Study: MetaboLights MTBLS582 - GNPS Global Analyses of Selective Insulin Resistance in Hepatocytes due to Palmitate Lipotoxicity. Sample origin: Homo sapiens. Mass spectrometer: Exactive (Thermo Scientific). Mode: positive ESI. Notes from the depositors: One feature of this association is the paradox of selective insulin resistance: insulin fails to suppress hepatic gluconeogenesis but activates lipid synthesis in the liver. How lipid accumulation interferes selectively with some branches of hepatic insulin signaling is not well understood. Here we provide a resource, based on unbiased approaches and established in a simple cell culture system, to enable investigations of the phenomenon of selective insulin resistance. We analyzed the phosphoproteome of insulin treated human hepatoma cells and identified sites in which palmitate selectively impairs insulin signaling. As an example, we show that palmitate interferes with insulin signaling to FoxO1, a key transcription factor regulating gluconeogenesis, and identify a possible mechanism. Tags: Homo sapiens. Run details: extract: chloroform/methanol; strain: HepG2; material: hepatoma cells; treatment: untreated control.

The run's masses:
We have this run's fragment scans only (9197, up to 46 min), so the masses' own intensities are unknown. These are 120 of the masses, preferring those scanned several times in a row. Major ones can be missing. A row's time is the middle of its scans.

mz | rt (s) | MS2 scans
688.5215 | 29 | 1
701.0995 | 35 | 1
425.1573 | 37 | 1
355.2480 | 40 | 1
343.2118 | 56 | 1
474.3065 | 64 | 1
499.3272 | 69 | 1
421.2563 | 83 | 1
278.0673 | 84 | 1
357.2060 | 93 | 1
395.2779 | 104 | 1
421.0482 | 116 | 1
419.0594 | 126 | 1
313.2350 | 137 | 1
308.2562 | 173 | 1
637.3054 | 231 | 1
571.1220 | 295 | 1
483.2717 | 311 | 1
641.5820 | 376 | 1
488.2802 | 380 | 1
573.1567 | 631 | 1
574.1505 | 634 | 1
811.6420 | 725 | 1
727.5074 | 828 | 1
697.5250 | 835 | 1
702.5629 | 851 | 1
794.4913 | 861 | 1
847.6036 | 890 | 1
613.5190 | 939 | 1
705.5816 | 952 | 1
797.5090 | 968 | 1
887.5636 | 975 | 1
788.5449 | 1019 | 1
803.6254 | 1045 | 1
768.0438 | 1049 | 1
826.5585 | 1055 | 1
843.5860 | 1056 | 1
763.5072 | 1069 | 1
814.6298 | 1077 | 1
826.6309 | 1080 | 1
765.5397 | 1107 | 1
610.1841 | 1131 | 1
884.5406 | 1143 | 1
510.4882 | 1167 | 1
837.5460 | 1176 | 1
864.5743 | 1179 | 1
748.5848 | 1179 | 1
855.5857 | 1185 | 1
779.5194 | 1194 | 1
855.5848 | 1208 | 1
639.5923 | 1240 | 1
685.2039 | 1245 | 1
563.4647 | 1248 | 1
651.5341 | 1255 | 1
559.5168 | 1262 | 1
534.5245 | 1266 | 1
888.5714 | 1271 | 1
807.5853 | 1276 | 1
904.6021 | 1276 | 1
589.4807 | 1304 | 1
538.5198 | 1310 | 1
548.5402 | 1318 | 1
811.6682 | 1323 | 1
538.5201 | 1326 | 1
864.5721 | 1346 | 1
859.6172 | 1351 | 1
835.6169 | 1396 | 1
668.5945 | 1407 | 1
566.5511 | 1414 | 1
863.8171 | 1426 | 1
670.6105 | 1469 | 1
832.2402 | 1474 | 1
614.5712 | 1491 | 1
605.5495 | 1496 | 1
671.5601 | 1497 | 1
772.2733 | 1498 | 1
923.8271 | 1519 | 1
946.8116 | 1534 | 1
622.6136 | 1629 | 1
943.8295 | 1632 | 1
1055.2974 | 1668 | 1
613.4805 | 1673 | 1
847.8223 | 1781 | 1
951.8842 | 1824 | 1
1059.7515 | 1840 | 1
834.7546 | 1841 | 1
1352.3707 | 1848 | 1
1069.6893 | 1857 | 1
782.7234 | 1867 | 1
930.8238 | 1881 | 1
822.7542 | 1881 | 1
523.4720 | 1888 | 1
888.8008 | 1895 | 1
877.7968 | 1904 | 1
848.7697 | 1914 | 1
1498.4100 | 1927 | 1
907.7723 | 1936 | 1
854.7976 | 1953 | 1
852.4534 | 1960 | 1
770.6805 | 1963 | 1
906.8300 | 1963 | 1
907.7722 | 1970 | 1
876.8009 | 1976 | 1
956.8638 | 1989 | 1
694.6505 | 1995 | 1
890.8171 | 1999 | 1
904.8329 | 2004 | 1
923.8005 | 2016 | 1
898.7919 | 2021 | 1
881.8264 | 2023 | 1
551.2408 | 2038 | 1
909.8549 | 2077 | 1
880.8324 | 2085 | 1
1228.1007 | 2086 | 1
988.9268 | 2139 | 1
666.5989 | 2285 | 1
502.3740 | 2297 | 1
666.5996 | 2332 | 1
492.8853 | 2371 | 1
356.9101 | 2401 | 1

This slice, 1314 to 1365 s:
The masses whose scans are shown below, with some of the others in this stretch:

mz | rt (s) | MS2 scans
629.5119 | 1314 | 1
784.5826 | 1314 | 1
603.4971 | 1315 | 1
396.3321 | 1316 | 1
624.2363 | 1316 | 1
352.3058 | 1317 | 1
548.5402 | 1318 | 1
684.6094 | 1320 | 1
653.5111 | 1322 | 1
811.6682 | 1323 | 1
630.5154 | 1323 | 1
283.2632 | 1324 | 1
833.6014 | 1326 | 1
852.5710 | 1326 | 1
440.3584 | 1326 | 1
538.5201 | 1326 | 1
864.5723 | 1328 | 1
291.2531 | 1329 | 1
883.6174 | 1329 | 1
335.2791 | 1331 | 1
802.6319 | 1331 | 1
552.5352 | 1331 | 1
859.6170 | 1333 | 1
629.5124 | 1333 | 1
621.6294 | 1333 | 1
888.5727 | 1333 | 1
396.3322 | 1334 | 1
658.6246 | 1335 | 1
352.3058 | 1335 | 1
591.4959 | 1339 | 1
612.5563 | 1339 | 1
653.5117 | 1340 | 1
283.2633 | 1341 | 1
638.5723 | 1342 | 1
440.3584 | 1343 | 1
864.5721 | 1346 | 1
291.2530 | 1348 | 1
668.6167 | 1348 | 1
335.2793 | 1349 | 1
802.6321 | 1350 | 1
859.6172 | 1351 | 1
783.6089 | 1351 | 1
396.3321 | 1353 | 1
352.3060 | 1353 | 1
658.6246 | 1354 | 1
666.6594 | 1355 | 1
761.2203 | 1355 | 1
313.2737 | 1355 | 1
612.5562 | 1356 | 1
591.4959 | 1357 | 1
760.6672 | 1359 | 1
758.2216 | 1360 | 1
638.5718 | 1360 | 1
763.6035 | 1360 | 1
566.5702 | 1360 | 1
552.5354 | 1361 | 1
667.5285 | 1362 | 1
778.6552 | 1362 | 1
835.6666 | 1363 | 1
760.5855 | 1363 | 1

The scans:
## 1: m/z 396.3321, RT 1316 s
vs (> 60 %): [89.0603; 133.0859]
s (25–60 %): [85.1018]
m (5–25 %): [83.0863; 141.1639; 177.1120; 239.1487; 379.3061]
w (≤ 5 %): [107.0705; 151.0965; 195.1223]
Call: Ion C20H46NO6+, likely [M+NH4]+ of C20H42O6; structure open. (p = 0.97).
Peaks:
83.0863 C6H11+
85.1018 C6H13+
89.0603 C4H9O2+
133.0859 C6H13O3+
141.1639 C10H21+
151.0965 C6H15O4+
177.1120 C8H17O4+
379.3061 C20H43O6+ (loss of NH3)
Chance of each structure for C20H42O6 [M+NH4]+:
52% 2-[2-[2-[2-(2-decoxyethoxy)ethoxy]ethoxy]ethoxy]ethanol, CCCCCCCCCCOCCOCCOCCOCCOCCO
6% CCCCC(C)CCCCOCCOCCOCCOCCOCCO
5% CCCCCCC(C)CCOCCOCCOCCOCCOCCO
4% CC(C)CCCCCCCOCCOCCOCCOCCOCCO
4% CCCCCC(C)CCCOCCOCCOCCOCCOCCO
29% none of these

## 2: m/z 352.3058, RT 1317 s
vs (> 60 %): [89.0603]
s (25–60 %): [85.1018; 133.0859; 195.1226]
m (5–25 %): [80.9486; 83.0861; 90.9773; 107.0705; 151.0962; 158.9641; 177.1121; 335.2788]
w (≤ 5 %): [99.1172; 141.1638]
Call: Ion C18H42NO5+, likely [M+NH4]+ of C18H38O5; structure open. (p = 0.98).
Peaks:
83.0861 C6H11+
85.1018 C6H13+
107.0705 C4H11O3+
151.0962 C6H15O4+
195.1226 C8H19O5+ (loss of C10H23N)
Chance of each structure for C18H38O5 [M+NH4]+:
20% 2-[2-[2-(2-decoxyethoxy)ethoxy]ethoxy]ethanol, CCCCCCCCCCOCCOCCOCCOCCO
5% 2-[2-[2-[2-(8-methylnonoxy)ethoxy]ethoxy]ethoxy]ethanol, CC(C)CCCCCCCOCCOCCOCCOCCO
75% none of these

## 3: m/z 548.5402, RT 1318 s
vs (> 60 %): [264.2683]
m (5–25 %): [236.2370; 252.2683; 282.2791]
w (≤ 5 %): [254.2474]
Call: Fragments are those of a ceramide. Mass fits Cer 18:1;O2/18:0, C36H71NO3, as [M+H-H2O]+. Double-bond positions are not determined.

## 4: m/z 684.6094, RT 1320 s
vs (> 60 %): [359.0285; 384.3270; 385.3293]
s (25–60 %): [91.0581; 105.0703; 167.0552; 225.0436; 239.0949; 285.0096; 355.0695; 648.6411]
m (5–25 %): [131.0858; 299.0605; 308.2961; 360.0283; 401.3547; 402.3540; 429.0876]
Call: By mass alone: 131.0858 C10H11+, 105.0703 C8H9+. No confident formula. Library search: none.

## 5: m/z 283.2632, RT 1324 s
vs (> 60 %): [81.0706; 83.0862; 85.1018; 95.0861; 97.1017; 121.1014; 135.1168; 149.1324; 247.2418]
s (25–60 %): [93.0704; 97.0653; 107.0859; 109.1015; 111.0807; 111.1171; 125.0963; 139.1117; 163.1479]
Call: The ion is C18H35O2+. (p = 1.00).
Peaks:
81.0706 C6H9+
83.0862 C6H11+
85.1018 C6H13+ (loss of C12H22O2)
93.0704 C7H9+
95.0861 C7H11+ (loss of C11H24O2)
97.0653 C6H9O+ (loss of C12H26O)
97.1017 C7H13+ (loss of C11H22O2)
107.0859 C8H11+
109.1015 C8H13+ (loss of C10H22O2)
111.0807 C7H11O+ (loss of C11H24O)
111.1171 C8H15+ (loss of C10H20O2)
121.1014 C9H13+
125.0963 C8H13O+ (loss of C10H22O)
135.1168 C10H15+
139.1117 C9H15O+ (loss of C9H20O)
149.1324 C11H17+

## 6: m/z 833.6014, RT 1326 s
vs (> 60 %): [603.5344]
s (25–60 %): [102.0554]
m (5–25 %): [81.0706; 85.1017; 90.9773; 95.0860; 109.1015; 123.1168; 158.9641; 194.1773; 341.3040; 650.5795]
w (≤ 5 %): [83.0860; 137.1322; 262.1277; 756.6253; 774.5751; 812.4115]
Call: The ion is C47H87NaO8P+. Another ion of the same compound would help confirm this. (p = 0.92).
Peaks:
81.0706 C6H9+
83.0860 C6H11+
85.1017 C6H13+
95.0860 C7H11+
109.1015 C8H13+
123.1168 C9H15+
137.1322 C10H17+
603.5344 C37H72NaO4+

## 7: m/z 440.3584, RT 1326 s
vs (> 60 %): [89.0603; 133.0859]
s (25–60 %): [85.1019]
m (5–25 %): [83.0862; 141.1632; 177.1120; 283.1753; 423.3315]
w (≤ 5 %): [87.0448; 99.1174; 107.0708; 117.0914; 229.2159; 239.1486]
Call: Ion C22H50NO7+, likely [M+NH4]+ of C22H46O7; structure open. (p = 0.99). Likely class: Organooxygen compounds.
Peaks:
83.0862 C6H11+
85.1019 C6H13+
89.0603 C4H9O2+
133.0859 C6H13O3+
177.1120 C8H17O4+
283.1753 C12H27O7+ (loss of C10H23N)
Chance of each structure for C22H46O7 [M+NH4]+:
45% CCCCCCCCCCOCCOCCOCCOCCOCCOCCO
6% CC(C)CCCCCCCOCCOCCOCCOCCOCCOCCO
49% none of these

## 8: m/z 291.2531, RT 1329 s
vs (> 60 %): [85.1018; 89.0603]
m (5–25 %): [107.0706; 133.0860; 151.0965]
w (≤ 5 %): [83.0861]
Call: Ion C16H35O4+, likely [M+H]+ of C16H34O4; structure open. (p = 1.00). Likely class: Organooxygen compounds.
Peaks:
85.1018 C6H13+
107.0706 C4H11O3+ (loss of C12H24O)
151.0965 C6H15O4+ (loss of C10H20)

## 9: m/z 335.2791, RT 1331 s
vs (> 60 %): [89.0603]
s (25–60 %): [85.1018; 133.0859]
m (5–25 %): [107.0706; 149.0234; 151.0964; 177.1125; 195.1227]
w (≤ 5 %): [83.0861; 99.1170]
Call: Ion C18H39O5+, likely [M+H]+ of C18H38O5; structure open. (p = 0.98).
Peaks:
83.0861 C6H11+
85.1018 C6H13+
107.0706 C4H11O3+
151.0964 C6H15O4+ (loss of C12H24O)
195.1227 C8H19O5+ (loss of C10H20)

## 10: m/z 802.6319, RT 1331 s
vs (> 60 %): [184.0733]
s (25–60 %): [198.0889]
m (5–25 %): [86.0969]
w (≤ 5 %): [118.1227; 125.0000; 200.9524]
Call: Level 3: PC 37:1 | C45H88NO8P | [M+H]+.
Peaks:
86.0969 C5H12N+
118.1227 C6H16NO+
125.0000 C2H6O4P+
184.0733 C5H15NO4P+
198.0889 C6H17NO4P+

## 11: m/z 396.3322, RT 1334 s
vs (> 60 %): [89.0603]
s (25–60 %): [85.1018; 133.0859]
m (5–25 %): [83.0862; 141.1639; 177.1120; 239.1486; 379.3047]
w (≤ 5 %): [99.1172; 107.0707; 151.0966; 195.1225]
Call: Ion C20H46NO6+, likely [M+NH4]+ of C20H42O6; structure open. (p = 0.97).
Peaks:
83.0862 C6H11+
85.1018 C6H13+
89.0603 C4H9O2+
133.0859 C6H13O3+
141.1639 C10H21+
151.0966 C6H15O4+
177.1120 C8H17O4+
195.1225 C8H19O5+
Chance of each structure for C20H42O6 [M+NH4]+:
52% 2-[2-[2-[2-(2-decoxyethoxy)ethoxy]ethoxy]ethoxy]ethanol, CCCCCCCCCCOCCOCCOCCOCCOCCO
6% CCCCC(C)CCCCOCCOCCOCCOCCOCCO
5% CCCCCCC(C)CCOCCOCCOCCOCCOCCO
4% CC(C)CCCCCCCOCCOCCOCCOCCOCCO
4% CCCCCC(C)CCCOCCOCCOCCOCCOCCO
29% none of these

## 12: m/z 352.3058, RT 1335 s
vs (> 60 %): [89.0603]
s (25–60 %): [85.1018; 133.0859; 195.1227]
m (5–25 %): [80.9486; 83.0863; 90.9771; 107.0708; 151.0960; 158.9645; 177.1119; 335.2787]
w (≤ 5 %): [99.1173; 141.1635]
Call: Ion C18H42NO5+, likely [M+NH4]+ of C18H38O5; structure open. (p = 0.98). Likely class: Organooxygen compounds.
Peaks:
83.0863 C6H11+
85.1018 C6H13+
107.0708 C4H11O3+
141.1635 C10H21+
195.1227 C8H19O5+ (loss of C10H23N)
Chance of each structure for C18H38O5 [M+NH4]+:
20% 2-[2-[2-(2-decoxyethoxy)ethoxy]ethoxy]ethanol, CCCCCCCCCCOCCOCCOCCOCCO
5% 2-[2-[2-[2-(8-methylnonoxy)ethoxy]ethoxy]ethoxy]ethanol, CC(C)CCCCCCCOCCOCCOCCOCCO
75% none of these

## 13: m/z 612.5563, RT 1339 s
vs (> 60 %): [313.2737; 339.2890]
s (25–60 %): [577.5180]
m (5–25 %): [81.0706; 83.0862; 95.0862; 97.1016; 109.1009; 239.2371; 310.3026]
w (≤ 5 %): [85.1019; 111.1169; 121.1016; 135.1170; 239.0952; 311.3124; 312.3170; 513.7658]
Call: diacylglycerol; DG 16:0_18:1; C37H70O5; [M+NH4]+. Double-bond positions are not determined.
Peaks:
81.0706 C6H9+
83.0862 C6H11+
95.0862 C7H11+
97.1016 C7H13+
109.1009 C8H13+
111.1169 C8H15+
121.1016 C9H13+
135.1170 C10H15+
239.2371 C16H31O+

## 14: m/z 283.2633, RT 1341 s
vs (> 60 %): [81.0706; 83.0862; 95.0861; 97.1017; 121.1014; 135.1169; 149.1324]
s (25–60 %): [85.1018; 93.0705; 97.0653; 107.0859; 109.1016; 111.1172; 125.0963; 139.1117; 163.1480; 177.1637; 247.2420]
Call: The ion is C18H35O2+. (p = 1.00).
Peaks:
81.0706 C6H9+
83.0862 C6H11+
85.1018 C6H13+ (loss of C12H22O2)
93.0705 C7H9+
95.0861 C7H11+ (loss of C11H24O2)
97.0653 C6H9O+ (loss of C12H26O)
97.1017 C7H13+ (loss of C11H22O2)
107.0859 C8H11+
109.1016 C8H13+ (loss of C10H22O2)
111.1172 C8H15+ (loss of C10H20O2)
121.1014 C9H13+
125.0963 C8H13O+ (loss of C10H22O)
135.1169 C10H15+
139.1117 C9H15O+ (loss of C9H20O)
149.1324 C11H17+
247.2420 C18H31+ (loss of 2 H2O)

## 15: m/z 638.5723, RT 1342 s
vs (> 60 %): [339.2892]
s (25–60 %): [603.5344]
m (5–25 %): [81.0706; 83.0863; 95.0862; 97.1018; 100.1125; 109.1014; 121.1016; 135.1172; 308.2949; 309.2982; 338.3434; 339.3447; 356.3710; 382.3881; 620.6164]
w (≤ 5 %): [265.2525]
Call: [M+NH4]+ of DG 18:1_18:1, C39H72O5 (rule-based lipid annotation). Double-bond positions are not determined.
Peaks:
81.0706 C6H9+
83.0863 C6H11+
95.0862 C7H11+
97.1018 C7H13+
100.1125 C6H14N+
109.1014 C8H13+
121.1016 C9H13+
135.1172 C10H15+
338.3434 C22H44NO+

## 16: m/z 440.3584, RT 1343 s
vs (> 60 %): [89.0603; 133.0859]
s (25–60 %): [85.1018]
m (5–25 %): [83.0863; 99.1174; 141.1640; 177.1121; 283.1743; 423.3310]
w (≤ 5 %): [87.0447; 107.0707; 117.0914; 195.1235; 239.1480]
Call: Ion C22H50NO7+, likely [M+NH4]+ of C22H46O7; structure open. (p = 0.99). Likely class: Organooxygen compounds.
Peaks:
83.0863 C6H11+
85.1018 C6H13+
89.0603 C4H9O2+
99.1174 C7H15+
133.0859 C6H13O3+
141.1640 C10H21+
177.1121 C8H17O4+
Chance of each structure for C22H46O7 [M+NH4]+:
45% CCCCCCCCCCOCCOCCOCCOCCOCCOCCO
6% CC(C)CCCCCCCOCCOCCOCCOCCOCCOCCO
49% none of these

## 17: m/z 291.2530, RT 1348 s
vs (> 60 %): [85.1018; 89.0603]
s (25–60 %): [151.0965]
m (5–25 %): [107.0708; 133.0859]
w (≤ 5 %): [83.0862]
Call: Ion C16H35O4+, likely [M+H]+ of C16H34O4; structure open. (p = 1.00). Likely class: Organooxygen compounds.
Peaks:
85.1018 C6H13+
107.0708 C4H11O3+ (loss of C12H24O)
151.0965 C6H15O4+ (loss of C10H20)

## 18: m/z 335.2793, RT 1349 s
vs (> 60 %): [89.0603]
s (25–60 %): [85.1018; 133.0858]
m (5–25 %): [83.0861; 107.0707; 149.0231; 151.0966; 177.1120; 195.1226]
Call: Ion C18H39O5+, likely [M+H]+ of C18H38O5; structure open. (p = 0.98).
Peaks:
83.0861 C6H11+
85.1018 C6H13+
107.0707 C4H11O3+
151.0966 C6H15O4+ (loss of C12H24O)
195.1226 C8H19O5+ (loss of C10H20)

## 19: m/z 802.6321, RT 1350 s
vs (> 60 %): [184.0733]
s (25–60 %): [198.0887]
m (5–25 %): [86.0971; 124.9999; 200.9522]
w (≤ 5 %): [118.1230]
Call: Level 3: PC 37:1 | C45H88NO8P | [M+H]+. Only the total of carbons and double bonds is known.
Peaks:
86.0971 C5H12N+
118.1230 C6H16NO+
124.9999 C2H6O4P+
184.0733 C5H15NO4P+
198.0887 C6H17NO4P+

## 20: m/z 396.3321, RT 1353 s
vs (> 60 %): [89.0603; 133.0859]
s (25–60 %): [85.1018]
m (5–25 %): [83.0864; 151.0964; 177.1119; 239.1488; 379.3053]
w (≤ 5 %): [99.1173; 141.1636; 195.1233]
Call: Ion C20H46NO6+, likely [M+NH4]+ of C20H42O6; structure open. (p = 0.97). Likely class: Organooxygen compounds.
Peaks:
83.0864 C6H11+
85.1018 C6H13+
89.0603 C4H9O2+
99.1173 C7H15+
133.0859 C6H13O3+
141.1636 C10H21+
151.0964 C6H15O4+
177.1119 C8H17O4+
239.1488 C10H23O6+ (loss of C10H23N)
Chance of each structure for C20H42O6 [M+NH4]+:
52% 2-[2-[2-[2-(2-decoxyethoxy)ethoxy]ethoxy]ethoxy]ethanol, CCCCCCCCCCOCCOCCOCCOCCOCCO
6% CCCCC(C)CCCCOCCOCCOCCOCCOCCO
5% CCCCCCC(C)CCOCCOCCOCCOCCOCCO
4% CC(C)CCCCCCCOCCOCCOCCOCCOCCO
4% CCCCCC(C)CCCOCCOCCOCCOCCOCCO
29% none of these

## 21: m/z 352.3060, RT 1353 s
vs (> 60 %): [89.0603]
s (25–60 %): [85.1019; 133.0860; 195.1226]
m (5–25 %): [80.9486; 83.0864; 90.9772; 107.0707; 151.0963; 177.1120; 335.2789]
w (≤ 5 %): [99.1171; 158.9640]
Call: Ion C18H42NO5+, likely [M+NH4]+ of C18H38O5; structure open. (p = 0.98). Likely class: Organooxygen compounds.
Peaks:
83.0864 C6H11+
85.1019 C6H13+
107.0707 C4H11O3+
151.0963 C6H15O4+
195.1226 C8H19O5+ (loss of C10H23N)
Chance of each structure for C18H38O5 [M+NH4]+:
20% 2-[2-[2-(2-decoxyethoxy)ethoxy]ethoxy]ethanol, CCCCCCCCCCOCCOCCOCCOCCO
5% 2-[2-[2-[2-(8-methylnonoxy)ethoxy]ethoxy]ethoxy]ethanol, CC(C)CCCCCCCOCCOCCOCCOCCO
75% none of these

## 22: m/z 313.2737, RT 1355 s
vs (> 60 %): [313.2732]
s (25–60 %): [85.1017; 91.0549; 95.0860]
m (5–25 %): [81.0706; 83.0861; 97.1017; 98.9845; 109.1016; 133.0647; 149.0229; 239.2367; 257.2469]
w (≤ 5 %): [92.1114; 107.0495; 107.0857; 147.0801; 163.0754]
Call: The ion is C19H37O3+. Possibly formed in the source. (p = 1.00).
Peaks:
81.0706 C6H9+
83.0861 C6H11+
85.1017 C6H13+
91.0549 C7H7+
95.0860 C7H11+
97.1017 C7H13+
107.0495 C7H7O+
107.0857 C8H11+
109.1016 C8H13+
313.2732 C19H37O3+ precursor

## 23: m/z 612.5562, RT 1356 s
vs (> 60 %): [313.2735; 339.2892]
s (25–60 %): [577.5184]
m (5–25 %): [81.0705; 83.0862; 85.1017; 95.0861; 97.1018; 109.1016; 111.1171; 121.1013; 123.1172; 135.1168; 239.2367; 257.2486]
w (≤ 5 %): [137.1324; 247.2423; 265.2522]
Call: Level 3: DG 16:0_18:1 | C37H70O5 | [M+NH4]+.
Peaks:
81.0705 C6H9+
83.0862 C6H11+
85.1017 C6H13+
95.0861 C7H11+
97.1018 C7H13+
109.1016 C8H13+
111.1171 C8H15+
121.1013 C9H13+
123.1172 C9H15+
135.1168 C10H15+
257.2486 C16H33O2+

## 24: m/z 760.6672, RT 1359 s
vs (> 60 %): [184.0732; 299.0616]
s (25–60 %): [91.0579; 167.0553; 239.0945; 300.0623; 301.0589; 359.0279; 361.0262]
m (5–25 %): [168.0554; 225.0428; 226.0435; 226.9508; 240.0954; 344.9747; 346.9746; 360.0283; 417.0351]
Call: No confident formula. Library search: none.

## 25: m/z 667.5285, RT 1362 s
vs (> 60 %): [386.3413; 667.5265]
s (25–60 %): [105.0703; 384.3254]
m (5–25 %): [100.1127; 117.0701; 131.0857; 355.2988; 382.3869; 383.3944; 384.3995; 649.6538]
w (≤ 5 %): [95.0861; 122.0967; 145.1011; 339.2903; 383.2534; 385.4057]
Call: Ion formula probably C41H72NaO5+.
Peaks:
95.0861 C7H11+
105.0703 C8H9+
117.0701 C9H9+
131.0857 C10H11+
145.1011 C11H13+
355.2988 C23H40NaO+
385.4057 C25H53O2+
667.5265 C41H72NaO5+ precursor

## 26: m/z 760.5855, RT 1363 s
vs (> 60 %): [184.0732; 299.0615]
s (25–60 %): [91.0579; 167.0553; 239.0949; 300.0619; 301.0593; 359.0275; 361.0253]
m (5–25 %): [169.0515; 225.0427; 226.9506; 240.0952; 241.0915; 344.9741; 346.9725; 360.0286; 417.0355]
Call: Reads as siloxane background ion. (p = 0.95)

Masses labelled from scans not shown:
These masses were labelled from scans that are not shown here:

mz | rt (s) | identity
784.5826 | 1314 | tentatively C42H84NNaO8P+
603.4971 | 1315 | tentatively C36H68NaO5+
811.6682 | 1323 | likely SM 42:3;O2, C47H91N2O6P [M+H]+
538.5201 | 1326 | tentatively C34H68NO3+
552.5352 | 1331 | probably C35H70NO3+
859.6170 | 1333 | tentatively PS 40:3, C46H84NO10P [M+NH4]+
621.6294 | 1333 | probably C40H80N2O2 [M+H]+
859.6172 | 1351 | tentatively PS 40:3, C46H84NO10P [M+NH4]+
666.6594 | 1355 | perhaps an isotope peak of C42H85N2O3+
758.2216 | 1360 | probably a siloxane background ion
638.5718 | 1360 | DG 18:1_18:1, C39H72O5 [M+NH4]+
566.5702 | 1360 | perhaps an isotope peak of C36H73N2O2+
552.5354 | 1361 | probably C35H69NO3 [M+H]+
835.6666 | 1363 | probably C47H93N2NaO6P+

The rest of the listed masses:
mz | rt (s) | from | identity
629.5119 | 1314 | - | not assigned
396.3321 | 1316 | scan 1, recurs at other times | probably C20H42O6 [M+NH4]+ (perhaps background, or a peak's tail)
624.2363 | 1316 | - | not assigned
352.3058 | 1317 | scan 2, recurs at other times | probably C18H38O5 [M+NH4]+ (perhaps background, or a peak's tail)
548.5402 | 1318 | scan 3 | Cer 18:1;O2/18:0, C36H71NO3 [M+H-H2O]+
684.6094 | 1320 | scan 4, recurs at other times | not assigned (perhaps background, or a peak's tail)
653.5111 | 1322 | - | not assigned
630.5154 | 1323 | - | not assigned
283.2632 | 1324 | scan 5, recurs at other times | C18H35O2+ (perhaps background, or a peak's tail)
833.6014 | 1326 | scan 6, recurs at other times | probably C47H87NaO8P+ (perhaps background, or a peak's tail)
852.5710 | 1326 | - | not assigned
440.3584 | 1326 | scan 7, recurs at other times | probably C22H46O7 [M+NH4]+ (perhaps background, or a peak's tail)
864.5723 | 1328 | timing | probably [M+Na]+ of the molecule that gives 859.6170 (tentatively PS 40:3)
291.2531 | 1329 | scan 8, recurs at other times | probably C16H34O4 [M+H]+ (perhaps background, or a peak's tail)
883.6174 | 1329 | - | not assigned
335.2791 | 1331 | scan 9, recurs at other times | probably C18H38O5 [M+H]+ (perhaps background, or a peak's tail)
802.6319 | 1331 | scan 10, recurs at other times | PC 37:1, C45H88NO8P [M+H]+ (perhaps background, or a peak's tail)
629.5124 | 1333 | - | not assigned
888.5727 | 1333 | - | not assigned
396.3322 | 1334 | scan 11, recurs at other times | probably C20H42O6 [M+NH4]+ (perhaps background, or a peak's tail)
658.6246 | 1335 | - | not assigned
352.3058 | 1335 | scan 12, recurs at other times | probably C18H38O5 [M+NH4]+ (perhaps background, or a peak's tail)
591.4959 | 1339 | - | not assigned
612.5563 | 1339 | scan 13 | DG 16:0_18:1, C37H70O5 [M+NH4]+
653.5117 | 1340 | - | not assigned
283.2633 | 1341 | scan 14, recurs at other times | C18H35O2+ (perhaps background, or a peak's tail)
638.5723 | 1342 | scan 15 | DG 18:1_18:1, C39H72O5 [M+NH4]+
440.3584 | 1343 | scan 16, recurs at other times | probably C22H46O7 [M+NH4]+ (perhaps background, or a peak's tail)
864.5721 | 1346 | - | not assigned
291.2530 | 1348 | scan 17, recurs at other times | probably C16H34O4 [M+H]+ (perhaps background, or a peak's tail)
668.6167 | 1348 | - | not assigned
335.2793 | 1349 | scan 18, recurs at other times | probably C18H38O5 [M+H]+ (perhaps background, or a peak's tail)
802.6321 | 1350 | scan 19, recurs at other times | PC 37:1, C45H88NO8P [M+H]+ (perhaps background, or a peak's tail)
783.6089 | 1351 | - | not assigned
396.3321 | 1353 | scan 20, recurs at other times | probably C20H42O6 [M+NH4]+ (perhaps background, or a peak's tail)
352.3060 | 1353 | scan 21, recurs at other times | probably C18H38O5 [M+NH4]+ (perhaps background, or a peak's tail)
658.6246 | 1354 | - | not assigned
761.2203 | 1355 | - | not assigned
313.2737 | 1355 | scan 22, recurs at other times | C19H37O3+ (perhaps background, or a peak's tail)
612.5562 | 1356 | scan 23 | DG 16:0_18:1, C37H70O5 [M+NH4]+
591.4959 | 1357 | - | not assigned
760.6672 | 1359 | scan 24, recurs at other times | not assigned (perhaps background, or a peak's tail)
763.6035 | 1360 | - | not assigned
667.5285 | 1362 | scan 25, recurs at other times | tentatively C41H72NaO5+ (perhaps background, or a peak's tail)
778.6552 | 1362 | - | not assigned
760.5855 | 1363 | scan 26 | probably a siloxane background ion

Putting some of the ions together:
- At 1333 s, 2 masses probably come from one molecule, tentatively PS 40:3 (C46H84NO10P): 859.6170 [M+NH4]+ and 864.5723 [M+Na]+.